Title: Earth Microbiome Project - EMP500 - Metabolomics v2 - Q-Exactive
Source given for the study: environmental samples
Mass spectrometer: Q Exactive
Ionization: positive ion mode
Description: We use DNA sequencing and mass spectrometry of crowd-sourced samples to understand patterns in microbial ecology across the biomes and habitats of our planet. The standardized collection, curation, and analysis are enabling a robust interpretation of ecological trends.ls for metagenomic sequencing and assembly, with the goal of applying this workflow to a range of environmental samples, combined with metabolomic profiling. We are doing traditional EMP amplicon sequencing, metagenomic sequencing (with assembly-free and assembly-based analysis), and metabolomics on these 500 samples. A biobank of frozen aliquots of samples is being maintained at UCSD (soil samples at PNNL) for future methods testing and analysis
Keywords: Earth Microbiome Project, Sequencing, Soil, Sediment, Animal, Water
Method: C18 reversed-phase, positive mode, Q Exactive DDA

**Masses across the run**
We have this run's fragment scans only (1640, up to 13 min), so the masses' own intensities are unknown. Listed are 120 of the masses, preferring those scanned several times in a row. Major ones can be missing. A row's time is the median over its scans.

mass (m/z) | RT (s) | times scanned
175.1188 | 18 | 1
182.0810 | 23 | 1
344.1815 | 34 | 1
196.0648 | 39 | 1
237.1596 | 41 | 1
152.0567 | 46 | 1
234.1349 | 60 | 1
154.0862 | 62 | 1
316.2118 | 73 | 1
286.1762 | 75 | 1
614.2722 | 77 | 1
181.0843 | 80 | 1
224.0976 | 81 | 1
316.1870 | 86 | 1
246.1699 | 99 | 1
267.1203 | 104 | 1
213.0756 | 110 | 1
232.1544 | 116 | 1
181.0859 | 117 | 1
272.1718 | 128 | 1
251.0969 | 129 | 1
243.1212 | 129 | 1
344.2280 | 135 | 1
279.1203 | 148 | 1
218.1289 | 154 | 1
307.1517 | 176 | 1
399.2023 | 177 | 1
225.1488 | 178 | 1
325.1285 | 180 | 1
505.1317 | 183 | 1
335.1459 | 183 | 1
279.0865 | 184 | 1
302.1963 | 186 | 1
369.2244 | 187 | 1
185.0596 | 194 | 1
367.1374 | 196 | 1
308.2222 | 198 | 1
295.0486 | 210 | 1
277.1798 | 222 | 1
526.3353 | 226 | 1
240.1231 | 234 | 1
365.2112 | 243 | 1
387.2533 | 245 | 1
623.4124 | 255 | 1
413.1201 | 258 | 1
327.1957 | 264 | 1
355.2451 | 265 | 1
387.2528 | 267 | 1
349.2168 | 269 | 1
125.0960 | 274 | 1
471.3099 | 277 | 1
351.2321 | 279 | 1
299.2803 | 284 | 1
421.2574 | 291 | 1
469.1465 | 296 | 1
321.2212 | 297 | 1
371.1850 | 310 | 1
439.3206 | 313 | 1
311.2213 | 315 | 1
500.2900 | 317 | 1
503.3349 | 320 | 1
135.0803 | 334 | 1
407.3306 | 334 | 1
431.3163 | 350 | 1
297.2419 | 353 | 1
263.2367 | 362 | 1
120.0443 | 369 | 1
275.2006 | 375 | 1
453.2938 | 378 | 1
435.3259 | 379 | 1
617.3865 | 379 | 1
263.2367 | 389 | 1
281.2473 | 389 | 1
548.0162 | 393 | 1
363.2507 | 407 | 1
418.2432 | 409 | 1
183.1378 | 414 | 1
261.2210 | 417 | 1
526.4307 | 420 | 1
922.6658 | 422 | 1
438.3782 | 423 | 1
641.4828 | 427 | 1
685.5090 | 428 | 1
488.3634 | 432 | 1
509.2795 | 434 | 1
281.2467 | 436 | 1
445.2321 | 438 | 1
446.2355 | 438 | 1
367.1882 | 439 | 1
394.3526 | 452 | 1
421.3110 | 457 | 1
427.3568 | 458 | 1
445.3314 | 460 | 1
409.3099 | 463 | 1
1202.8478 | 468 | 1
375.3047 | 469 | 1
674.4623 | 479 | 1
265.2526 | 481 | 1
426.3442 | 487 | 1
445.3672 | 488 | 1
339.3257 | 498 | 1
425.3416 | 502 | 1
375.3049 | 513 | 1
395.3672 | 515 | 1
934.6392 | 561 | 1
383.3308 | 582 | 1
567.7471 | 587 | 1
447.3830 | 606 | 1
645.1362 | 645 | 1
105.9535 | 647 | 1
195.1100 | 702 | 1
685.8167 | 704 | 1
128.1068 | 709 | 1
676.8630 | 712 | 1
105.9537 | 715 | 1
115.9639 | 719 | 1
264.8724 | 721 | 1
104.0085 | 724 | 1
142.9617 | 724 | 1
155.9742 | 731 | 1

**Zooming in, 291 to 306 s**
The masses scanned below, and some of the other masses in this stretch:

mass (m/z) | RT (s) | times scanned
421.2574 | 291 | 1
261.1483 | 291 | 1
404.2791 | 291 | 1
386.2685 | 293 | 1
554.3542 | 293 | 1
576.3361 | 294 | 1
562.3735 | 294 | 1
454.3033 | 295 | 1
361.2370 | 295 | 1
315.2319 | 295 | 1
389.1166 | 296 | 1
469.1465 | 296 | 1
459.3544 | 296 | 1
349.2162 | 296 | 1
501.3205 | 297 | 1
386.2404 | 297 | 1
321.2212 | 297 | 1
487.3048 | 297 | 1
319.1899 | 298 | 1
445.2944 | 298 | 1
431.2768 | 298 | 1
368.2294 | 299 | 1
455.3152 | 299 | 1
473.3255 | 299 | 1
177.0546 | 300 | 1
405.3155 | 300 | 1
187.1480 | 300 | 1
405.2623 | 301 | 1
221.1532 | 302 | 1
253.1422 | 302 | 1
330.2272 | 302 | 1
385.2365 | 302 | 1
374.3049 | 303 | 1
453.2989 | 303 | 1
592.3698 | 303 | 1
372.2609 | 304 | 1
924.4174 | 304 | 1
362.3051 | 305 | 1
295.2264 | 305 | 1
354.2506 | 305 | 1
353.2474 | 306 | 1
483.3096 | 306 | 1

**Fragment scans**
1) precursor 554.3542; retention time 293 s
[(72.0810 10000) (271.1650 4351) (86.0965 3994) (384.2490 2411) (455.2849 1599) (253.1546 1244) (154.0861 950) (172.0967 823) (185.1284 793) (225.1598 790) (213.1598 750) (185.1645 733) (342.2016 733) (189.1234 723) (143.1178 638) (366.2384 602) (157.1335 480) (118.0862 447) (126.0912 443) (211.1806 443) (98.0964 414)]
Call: Tentatively CCCC1CC(=O)NCC(=O)NC(C(C)C)C(=O)NC(CC(C)C)C(=O)NC(C)C(=O)NC(C(C)C)C(=O)O1 or a related isomer (C27H47N5O7, [M+H]+). Likely class: Peptidomimetics.
Chance of each structure for C27H47N5O7 [M+H]+:
  CCCC1CC(=O)NCC(=O)NC(C(C)C)C(=O)NC(CC(C)C)C(=O)NC(C)C(=O)NC(C(C)C)C(=O)O1: 0.24
  CC(C)CC1NC(=O)C(C(C)C)NC(=O)CNC(=O)CC(C(C)C)OC(=O)C(C(C)C)NC(=O)C(C)NC1=O: 0.08
  not listed: 0.68
Peak formulas, by exact mass:
  455.2849 C22H39N4O6+ (C5H9NO lost)
  384.2490 C19H34N3O5+
  366.2384 C19H32N3O4+
  342.2016 C16H28N3O5+
  271.1650 C13H23N2O4+
  253.1546 C13H21N2O3+
  225.1598 C12H21N2O2+
  213.1598 C11H21N2O2+
  211.1806 C12H23N2O+
  189.1234 C8H17N2O3+
  185.1645 C10H21N2O+
  185.1284 C9H17N2O2+
  172.0967 C8H14NO3+
  157.1335 C8H17N2O+
  154.0861 C8H12NO2+
  143.1178 C7H15N2O+
  126.0912 C7H12NO+
  118.0862 C5H12NO2+
  98.0964 C6H12N+
  86.0965 C5H12N+
  72.0810 C4H10N+

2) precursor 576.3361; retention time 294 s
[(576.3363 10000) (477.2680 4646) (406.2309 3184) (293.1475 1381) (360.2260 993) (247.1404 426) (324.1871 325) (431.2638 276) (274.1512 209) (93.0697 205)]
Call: Elutes with scan 1, and together they fit one molecule, C27H47N5O7, as [M+H]+ there and [M+Na]+ here. The ion is then C27H47N5NaO7+.
Peak formulas, by exact mass:
  576.3363 precursor
  477.2680 C22H38N4NaO6+ (C5H9NO lost)
  406.2309 C19H33N3NaO5+
  360.2260 C18H31N3NaO3+
  324.1871 C11H26N5O6+
  293.1475 C13H22N2NaO4+
  274.1512 C10H20N5O4+
  247.1404 C9H19N4O4+
  93.0697 C7H9+

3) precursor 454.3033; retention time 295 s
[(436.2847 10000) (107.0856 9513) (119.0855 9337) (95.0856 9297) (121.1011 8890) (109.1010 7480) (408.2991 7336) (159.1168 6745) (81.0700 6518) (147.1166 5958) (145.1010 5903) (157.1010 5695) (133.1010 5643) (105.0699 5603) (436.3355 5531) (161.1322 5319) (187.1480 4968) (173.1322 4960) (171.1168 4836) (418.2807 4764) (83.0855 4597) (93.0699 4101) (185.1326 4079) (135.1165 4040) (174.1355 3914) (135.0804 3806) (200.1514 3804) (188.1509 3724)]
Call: Ion formula probably C29H41O4+. The selected precursor is its M+1 isotope peak.

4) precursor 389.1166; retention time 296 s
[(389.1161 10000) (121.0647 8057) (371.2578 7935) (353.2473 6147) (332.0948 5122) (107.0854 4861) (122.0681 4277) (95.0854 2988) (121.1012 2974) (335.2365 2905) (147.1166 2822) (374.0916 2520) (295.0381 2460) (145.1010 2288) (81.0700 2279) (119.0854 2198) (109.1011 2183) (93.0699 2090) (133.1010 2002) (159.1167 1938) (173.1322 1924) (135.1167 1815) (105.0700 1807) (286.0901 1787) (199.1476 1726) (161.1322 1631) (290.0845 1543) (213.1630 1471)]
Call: By mass alone: 173.1322 C13H17+, 161.1322 C12H17+, 159.1167 C12H15+, 147.1166 C11H15+, 145.1010 C11H13+, 135.1167 C10H15+, 133.1010 C10H13+, 121.0647 C8H9O+, 119.0854 C9H11+, 109.1011 C8H13+, 107.0854 C8H11+, 105.0700 C8H9+, 95.0854 C7H11+, 93.0699 C7H9+, 81.0700 C6H9+.

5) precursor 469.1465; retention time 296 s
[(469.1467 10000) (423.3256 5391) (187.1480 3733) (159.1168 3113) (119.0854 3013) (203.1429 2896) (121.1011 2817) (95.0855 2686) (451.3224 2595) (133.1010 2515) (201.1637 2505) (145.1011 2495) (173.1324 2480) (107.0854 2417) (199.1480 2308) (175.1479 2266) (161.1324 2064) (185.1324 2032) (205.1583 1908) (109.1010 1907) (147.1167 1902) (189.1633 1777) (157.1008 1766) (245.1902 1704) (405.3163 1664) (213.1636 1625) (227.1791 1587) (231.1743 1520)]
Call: Ion C23H26NaO9+, likely [M+Na]+ of C23H26O9; structure open. Likely class: Benzene and substituted derivatives. Another ion of the same compound would help confirm this.
Peak formulas, by exact mass:
  469.1467 precursor
  231.1743 C16H23O+
  227.1791 C17H23+
  213.1636 C16H21+
  205.1583 C14H21O+
  203.1429 C14H19O+
  201.1637 C15H21+
  199.1480 C15H19+
  189.1633 C14H21+
  187.1480 C14H19+
  185.1324 C14H17+
  175.1479 C13H19+
  173.1324 C13H17+
  161.1324 C12H17+
  159.1168 C12H15+
  157.1008 C12H13+
  147.1167 C11H15+
  145.1011 C11H13+
  133.1010 C10H13+
  119.0854 C9H11+
  109.1010 C8H13+
  107.0854 C8H11+
  95.0855 C7H11+

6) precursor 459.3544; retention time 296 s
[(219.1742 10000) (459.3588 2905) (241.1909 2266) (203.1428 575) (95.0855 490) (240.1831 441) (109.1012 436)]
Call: Tentative formulas, best first: C23H47N4O5+ 0.34.

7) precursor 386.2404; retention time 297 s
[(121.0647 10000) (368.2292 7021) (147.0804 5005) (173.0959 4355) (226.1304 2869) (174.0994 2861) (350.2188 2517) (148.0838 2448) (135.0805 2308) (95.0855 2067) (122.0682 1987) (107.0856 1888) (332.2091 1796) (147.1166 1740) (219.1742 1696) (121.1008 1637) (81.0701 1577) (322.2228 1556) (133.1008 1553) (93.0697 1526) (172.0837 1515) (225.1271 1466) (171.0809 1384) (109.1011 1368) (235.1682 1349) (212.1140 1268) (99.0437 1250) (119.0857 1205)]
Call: Ion formula probably C24H33O4+. The selected precursor is its M+1 isotope peak.

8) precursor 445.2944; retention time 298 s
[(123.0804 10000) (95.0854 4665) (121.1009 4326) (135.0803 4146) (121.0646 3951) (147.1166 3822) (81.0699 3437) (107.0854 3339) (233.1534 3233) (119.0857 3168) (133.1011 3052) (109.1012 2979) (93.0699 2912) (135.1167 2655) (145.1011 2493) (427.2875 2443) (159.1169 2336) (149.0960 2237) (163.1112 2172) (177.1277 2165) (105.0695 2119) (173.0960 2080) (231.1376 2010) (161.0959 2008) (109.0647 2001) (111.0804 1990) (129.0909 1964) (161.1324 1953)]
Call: The ion is C27H41O5+.
Peak formulas, by exact mass:
  233.1534 C15H21O2+
  231.1376 C15H19O2+
  177.1277 C12H17O+
  173.0960 C12H13O+
  163.1112 C11H15O+
  161.1324 C12H17+
  161.0959 C11H13O+
  159.1169 C12H15+
  149.0960 C10H13O+
  147.1166 C11H15+
  145.1011 C11H13+
  135.1167 C10H15+
  135.0803 C9H11O+
  133.1011 C10H13+
  129.0909 C7H13O2+
  123.0804 C8H11O+
  121.0646 C8H9O+
  119.0857 C9H11+
  111.0804 C7H11O+
  109.1012 C8H13+
  109.0647 C7H9O+
  107.0854 C8H11+
  105.0695 C8H9+
  95.0854 C7H11+
  93.0699 C7H9+
  81.0699 C6H9+

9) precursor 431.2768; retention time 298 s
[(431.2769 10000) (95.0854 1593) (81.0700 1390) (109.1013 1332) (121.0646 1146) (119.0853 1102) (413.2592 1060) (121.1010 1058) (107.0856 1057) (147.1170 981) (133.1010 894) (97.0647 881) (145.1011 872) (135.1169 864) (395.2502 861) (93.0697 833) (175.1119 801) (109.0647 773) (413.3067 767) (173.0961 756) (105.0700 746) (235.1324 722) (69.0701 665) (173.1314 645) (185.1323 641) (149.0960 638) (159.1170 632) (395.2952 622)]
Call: Tentatively Muricholic acid, CC(CCC(=O)O)C1CCC2C3C(O)C(O)C4CC(O)CCC4(C)C3CCC12C or a related isomer (C24H40O5, [M+Na]+).
Chance of each structure for C24H40O5 [M+Na]+:
  Muricholic acid, CC(CCC(=O)O)C1CCC2C3C(O)C(O)C4CC(O)CCC4(C)C3CCC12C: 0.10
  3alpha,11beta,12beta-Trihydroxy-5beta-cholan-24-oic Acid, CC(CCC(=O)O)C1CCC2C3CCC4CC(O)CCC4(C)C3C(O)C(O)C12C: 0.06
  1,3,12-Trihydroxycholan-24-oic acid, CC(CCC(=O)O)C1CCC2C3CCC4CC(O)CC(O)C4(C)C3CC(O)C12C: 0.05
  3beta,5alpha,6beta-Trihydroxycholan-24-oic Acid, CC(CCC(=O)O)C1CCC2C3CC(O)C4(O)CC(O)CCC4(C)C3CCC12C: 0.03
  not listed: 0.76
Peak formulas, by exact mass:
  431.2769 precursor
  235.1324 C14H19O3+
  185.1323 C14H17+
  175.1119 C12H15O+
  173.1314 C13H17+
  173.0961 C12H13O+
  159.1170 C12H15+
  149.0960 C10H13O+
  147.1170 C11H15+
  145.1011 C11H13+
  135.1169 C10H15+
  133.1010 C10H13+
  121.0646 C8H9O+
  119.0853 C9H11+
  109.1013 C8H13+
  109.0647 C7H9O+
  107.0856 C8H11+
  105.0700 C8H9+
  97.0647 C6H9O+
  95.0854 C7H11+
  93.0697 C7H9+
  81.0700 C6H9+
  69.0701 C5H9+

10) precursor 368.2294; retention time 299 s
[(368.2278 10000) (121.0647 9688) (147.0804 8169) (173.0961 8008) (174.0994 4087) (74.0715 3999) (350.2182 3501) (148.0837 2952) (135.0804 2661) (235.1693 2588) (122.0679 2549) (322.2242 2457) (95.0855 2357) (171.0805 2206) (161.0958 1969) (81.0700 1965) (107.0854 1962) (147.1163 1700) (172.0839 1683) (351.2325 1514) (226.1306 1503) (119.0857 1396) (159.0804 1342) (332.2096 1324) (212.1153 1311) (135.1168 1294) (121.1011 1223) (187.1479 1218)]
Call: Tentative formulas, best first: C17H30N5O4+ 0.86. If right, neutral C17H29N5O4, [M+H]+. Assuming C17H30N5O4+: peaks explained: 350.2182 C17H28N5O3+, 322.2242 C16H28N5O2+, 226.1306 C9H16N5O2+, 187.1479 C14H19+, 173.0961 C12H13O+, 171.0805 C12H11O+, 161.0958 C11H13O+, 159.0804 C11H11O+, 147.1163 C11H15+, 147.0804 C10H11O+, 135.1168 C10H15+, 135.0804 C9H11O+, 121.0647 C8H9O+, 119.0857 C9H11+, 107.0854 C8H11+, 95.0855 C7H11+, 81.0700 C6H9+. Losses from the precursor: H2O to 350.2182, CH2O2 to 322.2242.

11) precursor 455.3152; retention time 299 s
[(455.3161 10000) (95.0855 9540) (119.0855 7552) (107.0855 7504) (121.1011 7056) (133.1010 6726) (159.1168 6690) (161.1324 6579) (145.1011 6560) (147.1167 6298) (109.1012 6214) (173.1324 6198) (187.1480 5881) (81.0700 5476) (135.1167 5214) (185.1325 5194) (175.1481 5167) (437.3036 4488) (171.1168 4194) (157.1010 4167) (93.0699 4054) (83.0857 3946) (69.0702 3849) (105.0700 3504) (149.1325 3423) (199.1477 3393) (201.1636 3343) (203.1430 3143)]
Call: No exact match. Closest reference: enoxolone, CC1(C(=O)O)CCC2(C)CCC3(C)C(=CC(=O)C4C5(C)CCC(O)C(C)(C)C5CCC43C)C2C1 ([M+H-H2O]+ 453.3363), shifted by +1.9793 (+O -CH2). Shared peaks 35, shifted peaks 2. Ion formula C29H43O4+. The scaffold is a hypothesis.
Peak formulas, by exact mass:
  455.3161 precursor
  437.3036 C29H41O3+ (H2O lost)
  203.1430 C14H19O+
  201.1636 C15H21+
  199.1477 C15H19+
  187.1480 C14H19+
  185.1325 C14H17+
  175.1481 C13H19+
  173.1324 C13H17+
  171.1168 C13H15+
  161.1324 C12H17+
  159.1168 C12H15+
  157.1010 C12H13+
  149.1325 C11H17+
  147.1167 C11H15+
  145.1011 C11H13+
  135.1167 C10H15+
  133.1010 C10H13+
  119.0855 C9H11+
  109.1012 C8H13+
  107.0855 C8H11+
  105.0700 C8H9+
  95.0855 C7H11+
  93.0699 C7H9+
  83.0857 C6H11+
  81.0700 C6H9+
  69.0702 C5H9+

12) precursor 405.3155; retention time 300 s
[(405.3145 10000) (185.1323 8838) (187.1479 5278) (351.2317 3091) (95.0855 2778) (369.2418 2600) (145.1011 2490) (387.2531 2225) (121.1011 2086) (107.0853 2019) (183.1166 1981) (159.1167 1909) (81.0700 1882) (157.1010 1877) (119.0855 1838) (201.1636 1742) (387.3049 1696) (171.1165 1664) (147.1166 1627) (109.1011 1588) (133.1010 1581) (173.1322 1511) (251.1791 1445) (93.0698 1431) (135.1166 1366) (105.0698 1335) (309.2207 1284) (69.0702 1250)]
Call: Ion formula probably C29H41O+.
Peak formulas, by exact mass:
  405.3145 precursor
  387.3049 C29H39+ (H2O lost)
  309.2207 C22H29O+ (C7H12 lost)
  251.1791 C19H23+
  201.1636 C15H21+
  187.1479 C14H19+
  185.1323 C14H17+
  183.1166 C14H15+
  173.1322 C13H17+
  171.1165 C13H15+
  159.1167 C12H15+
  157.1010 C12H13+
  147.1166 C11H15+
  145.1011 C11H13+
  135.1166 C10H15+
  133.1010 C10H13+
  119.0855 C9H11+
  109.1011 C8H13+
  107.0853 C8H11+
  105.0698 C8H9+
  95.0855 C7H11+
  93.0698 C7H9+
  81.0700 C6H9+
  69.0702 C5H9+

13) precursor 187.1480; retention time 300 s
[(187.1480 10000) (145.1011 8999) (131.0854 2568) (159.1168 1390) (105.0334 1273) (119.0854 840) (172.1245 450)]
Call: The ion is C14H19+.
Peak formulas, by exact mass:
  187.1480 precursor
  159.1168 C12H15+ (C2H4 lost)
  145.1011 C11H13+ (C3H6 lost)
  131.0854 C10H11+ (C4H8 lost)
  119.0854 C9H11+ (C5H8 lost)

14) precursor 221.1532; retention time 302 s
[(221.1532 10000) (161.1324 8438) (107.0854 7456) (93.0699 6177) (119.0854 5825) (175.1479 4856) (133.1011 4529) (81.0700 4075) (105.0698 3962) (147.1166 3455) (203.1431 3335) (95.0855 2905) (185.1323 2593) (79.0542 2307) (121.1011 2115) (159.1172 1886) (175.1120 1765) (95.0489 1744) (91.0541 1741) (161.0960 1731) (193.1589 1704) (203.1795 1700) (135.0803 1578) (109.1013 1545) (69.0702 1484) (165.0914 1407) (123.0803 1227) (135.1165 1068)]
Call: The ion is C14H21O2+.
Peak formulas, by exact mass:
  221.1532 precursor
  203.1431 C14H19O+ (H2O lost)
  193.1589 C13H21O+ (CO lost)
  185.1323 C14H17+ (2 H2O lost)
  175.1479 C13H19+ (CH2O2 lost)
  175.1120 C12H15O+ (C2H6O lost)
  165.0914 C10H13O2+ (C4H8 lost)
  161.1324 C12H17+ (C2H4O2 lost)
  161.0960 C11H13O+ (C3H8O lost)
  159.1172 C12H15+ (C2H6O2 lost)
  147.1166 C11H15+ (C3H6O2 lost)
  135.1165 C10H15+ (C4H6O2 lost)
  135.0803 C9H11O+ (C5H10O lost)
  133.1011 C10H13+ (C4H8O2 lost)
  123.0803 C8H11O+ (C6H10O lost)
  119.0854 C9H11+
  109.1013 C8H13+
  107.0854 C8H11+
  105.0698 C8H9+
  95.0855 C7H11+
  95.0489 C6H7O+
  93.0699 C7H9+
  91.0541 C7H7+
  81.0700 C6H9+
  79.0542 C6H7+
  69.0702 C5H9+

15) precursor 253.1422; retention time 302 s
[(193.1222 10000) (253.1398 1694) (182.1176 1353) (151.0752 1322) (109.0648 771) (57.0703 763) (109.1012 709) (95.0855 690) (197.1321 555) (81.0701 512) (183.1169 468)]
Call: The ion is C14H21O4+.
Peak formulas, by exact mass:
  193.1222 C12H17O2+ (C2H4O2 lost)
  151.0752 C9H11O2+
  109.1012 C8H13+
  109.0648 C7H9O+
  95.0855 C7H11+
  81.0701 C6H9+
  57.0703 C4H9+

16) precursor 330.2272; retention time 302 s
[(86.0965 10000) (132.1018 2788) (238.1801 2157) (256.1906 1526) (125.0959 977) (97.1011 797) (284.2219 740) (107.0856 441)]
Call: Ion C17H32NO5+, likely [M+H]+ of C17H31NO5; structure open. Likely class: Carboxylic acids and derivatives.
Chance of each structure for C17H31NO5 [M+H]+:
  CCOC(=O)CCCCCCCC(=O)NC(CC(C)C)C(=O)O (in silico): 0.14
  CC(C)CC(NC(=O)CCCCCCCCCC(=O)O)C(=O)O (in silico): 0.08
  not listed: 0.78
Peak formulas, by exact mass:
  284.2219 C16H30NO3+ (CH2O2 lost)
  256.1906 C14H26NO3+ (C3H6O2 lost)
  238.1801 C14H24NO2+ (C3H8O3 lost)
  132.1018 C6H14NO2+
  125.0959 C8H13O+
  107.0856 C8H11+
  97.1011 C7H13+
  86.0965 C5H12N+

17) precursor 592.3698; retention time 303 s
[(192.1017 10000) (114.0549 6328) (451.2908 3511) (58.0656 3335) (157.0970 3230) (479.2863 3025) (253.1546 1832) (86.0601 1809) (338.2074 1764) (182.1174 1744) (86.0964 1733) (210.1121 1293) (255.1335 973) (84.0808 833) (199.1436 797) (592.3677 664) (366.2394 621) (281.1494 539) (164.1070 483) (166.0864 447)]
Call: [M+H]+ of C30H49N5O7; probably Destruxin A4, C=CCC1OC(=O)CCNC(=O)C(C)N(C)C(=O)C(C(C)CC)N(C)C(=O)C(C(C)CC)NC(=O)C2CCCN2C1=O or a near isomer. Likely class: Peptidomimetics.
Peak formulas, by exact mass:
  592.3677 precursor
  479.2863 C24H39N4O6+
  451.2908 C23H39N4O5+
  338.2074 C17H28N3O4+
  281.1494 C14H21N2O4+
  255.1335 C12H19N2O4+
  253.1546 C13H21N2O3+
  210.1121 C11H16NO3+
  199.1436 C10H19N2O2+
  192.1017 C11H14NO2+
  182.1174 C10H16NO2+
  166.0864 C9H12NO2+
  164.1070 C10H14NO+
  157.0970 C7H13N2O2+
  114.0549 C5H8NO2+
  86.0964 C5H12N+
  86.0601 C4H8NO+
  84.0808 C5H10N+
  58.0656 C3H8N+

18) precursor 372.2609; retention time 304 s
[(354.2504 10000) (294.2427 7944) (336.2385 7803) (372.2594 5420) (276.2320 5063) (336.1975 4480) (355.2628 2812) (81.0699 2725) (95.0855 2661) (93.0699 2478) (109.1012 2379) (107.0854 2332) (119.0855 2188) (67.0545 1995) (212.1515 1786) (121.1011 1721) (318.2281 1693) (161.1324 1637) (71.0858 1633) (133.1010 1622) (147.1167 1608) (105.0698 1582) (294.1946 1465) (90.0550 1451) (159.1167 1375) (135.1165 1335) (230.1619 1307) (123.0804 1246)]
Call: Losses from the precursor: H2O to 354.2504, 3 H2O to 318.2281. By mass alone: 161.1324 C12H17+, 159.1167 C12H15+, 147.1167 C11H15+, 135.1165 C10H15+, 133.1010 C10H13+, 123.0804 C8H11O+, 119.0855 C9H11+, 109.1012 C8H13+, 107.0854 C8H11+, 105.0698 C8H9+, 95.0855 C7H11+, 93.0699 C7H9+, 90.0550 C3H8NO2+, 81.0699 C6H9+, 71.0858 C5H11+, 67.0545 C5H7+.

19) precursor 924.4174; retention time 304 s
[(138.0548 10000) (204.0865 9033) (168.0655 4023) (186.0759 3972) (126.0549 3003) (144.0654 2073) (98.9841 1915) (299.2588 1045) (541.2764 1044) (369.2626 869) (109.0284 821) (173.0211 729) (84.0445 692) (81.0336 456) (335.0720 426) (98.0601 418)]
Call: By mass alone: 168.0655 C8H10NO3+, 144.0654 C6H10NO3+, 138.0548 C7H8NO2+, 126.0549 C6H8NO2+, 109.0284 C6H5O2+, 84.0445 C4H6NO+.

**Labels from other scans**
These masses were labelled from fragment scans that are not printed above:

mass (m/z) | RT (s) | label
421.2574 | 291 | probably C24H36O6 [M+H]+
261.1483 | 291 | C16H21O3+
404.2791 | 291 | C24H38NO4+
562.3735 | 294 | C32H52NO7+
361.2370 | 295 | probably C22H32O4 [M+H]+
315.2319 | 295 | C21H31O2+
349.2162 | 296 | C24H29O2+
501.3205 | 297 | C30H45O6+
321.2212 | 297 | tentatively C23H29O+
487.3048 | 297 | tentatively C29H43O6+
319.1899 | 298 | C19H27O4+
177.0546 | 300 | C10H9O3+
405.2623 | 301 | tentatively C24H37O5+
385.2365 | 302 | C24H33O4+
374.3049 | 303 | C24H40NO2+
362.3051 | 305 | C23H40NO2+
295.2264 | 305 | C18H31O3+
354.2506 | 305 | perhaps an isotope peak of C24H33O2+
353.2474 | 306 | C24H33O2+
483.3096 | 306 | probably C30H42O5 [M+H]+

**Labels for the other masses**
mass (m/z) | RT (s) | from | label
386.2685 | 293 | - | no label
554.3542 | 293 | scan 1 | tentatively CCCC1CC(=O)NCC(=O)NC(C(C)C)C(=O)NC(CC(C)C)C(=O)NC(C)C(=O)NC(C(C)C)C(=O)O1 or an isomer, C27H47N5O7 [M+H]+
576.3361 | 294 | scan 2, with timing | probably [M+Na]+ of the molecule that gives 554.3542 (C27H47N5O7)
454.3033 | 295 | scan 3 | perhaps an isotope peak of C29H41O4+
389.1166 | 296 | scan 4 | no label
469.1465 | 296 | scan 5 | probably C23H26O9 [M+Na]+
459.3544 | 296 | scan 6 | no label
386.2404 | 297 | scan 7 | perhaps an isotope peak of C24H33O4+
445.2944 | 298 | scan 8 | C27H41O5+
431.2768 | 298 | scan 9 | tentatively Muricholic acid or an isomer, C24H40O5 [M+Na]+
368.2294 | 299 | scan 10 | no label
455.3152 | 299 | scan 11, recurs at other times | C29H43O4+ (perhaps background, or a peak's tail)
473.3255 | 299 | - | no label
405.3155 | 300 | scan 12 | tentatively C29H41O+
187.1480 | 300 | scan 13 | C14H19+
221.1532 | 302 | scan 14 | C14H21O2+
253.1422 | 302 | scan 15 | C14H21O4+
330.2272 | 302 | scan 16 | probably C17H31NO5 [M+H]+
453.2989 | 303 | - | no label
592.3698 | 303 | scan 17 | likely Destruxin A4 or an isomer, C30H49N5O7 [M+H]+
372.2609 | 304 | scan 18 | no label
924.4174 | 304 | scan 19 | no label

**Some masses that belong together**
- At 293 s, 2 masses probably come from one molecule, tentatively CCCC1CC(=O)NCC(=O)NC(C(C)C)C(=O)NC(CC(C)C)C(=O)NC(C)C(=O)NC(C(C)C)C(=O)O1 or an isomer (C27H47N5O7): 554.3542 [M+H]+ and 576.3361 [M+Na]+.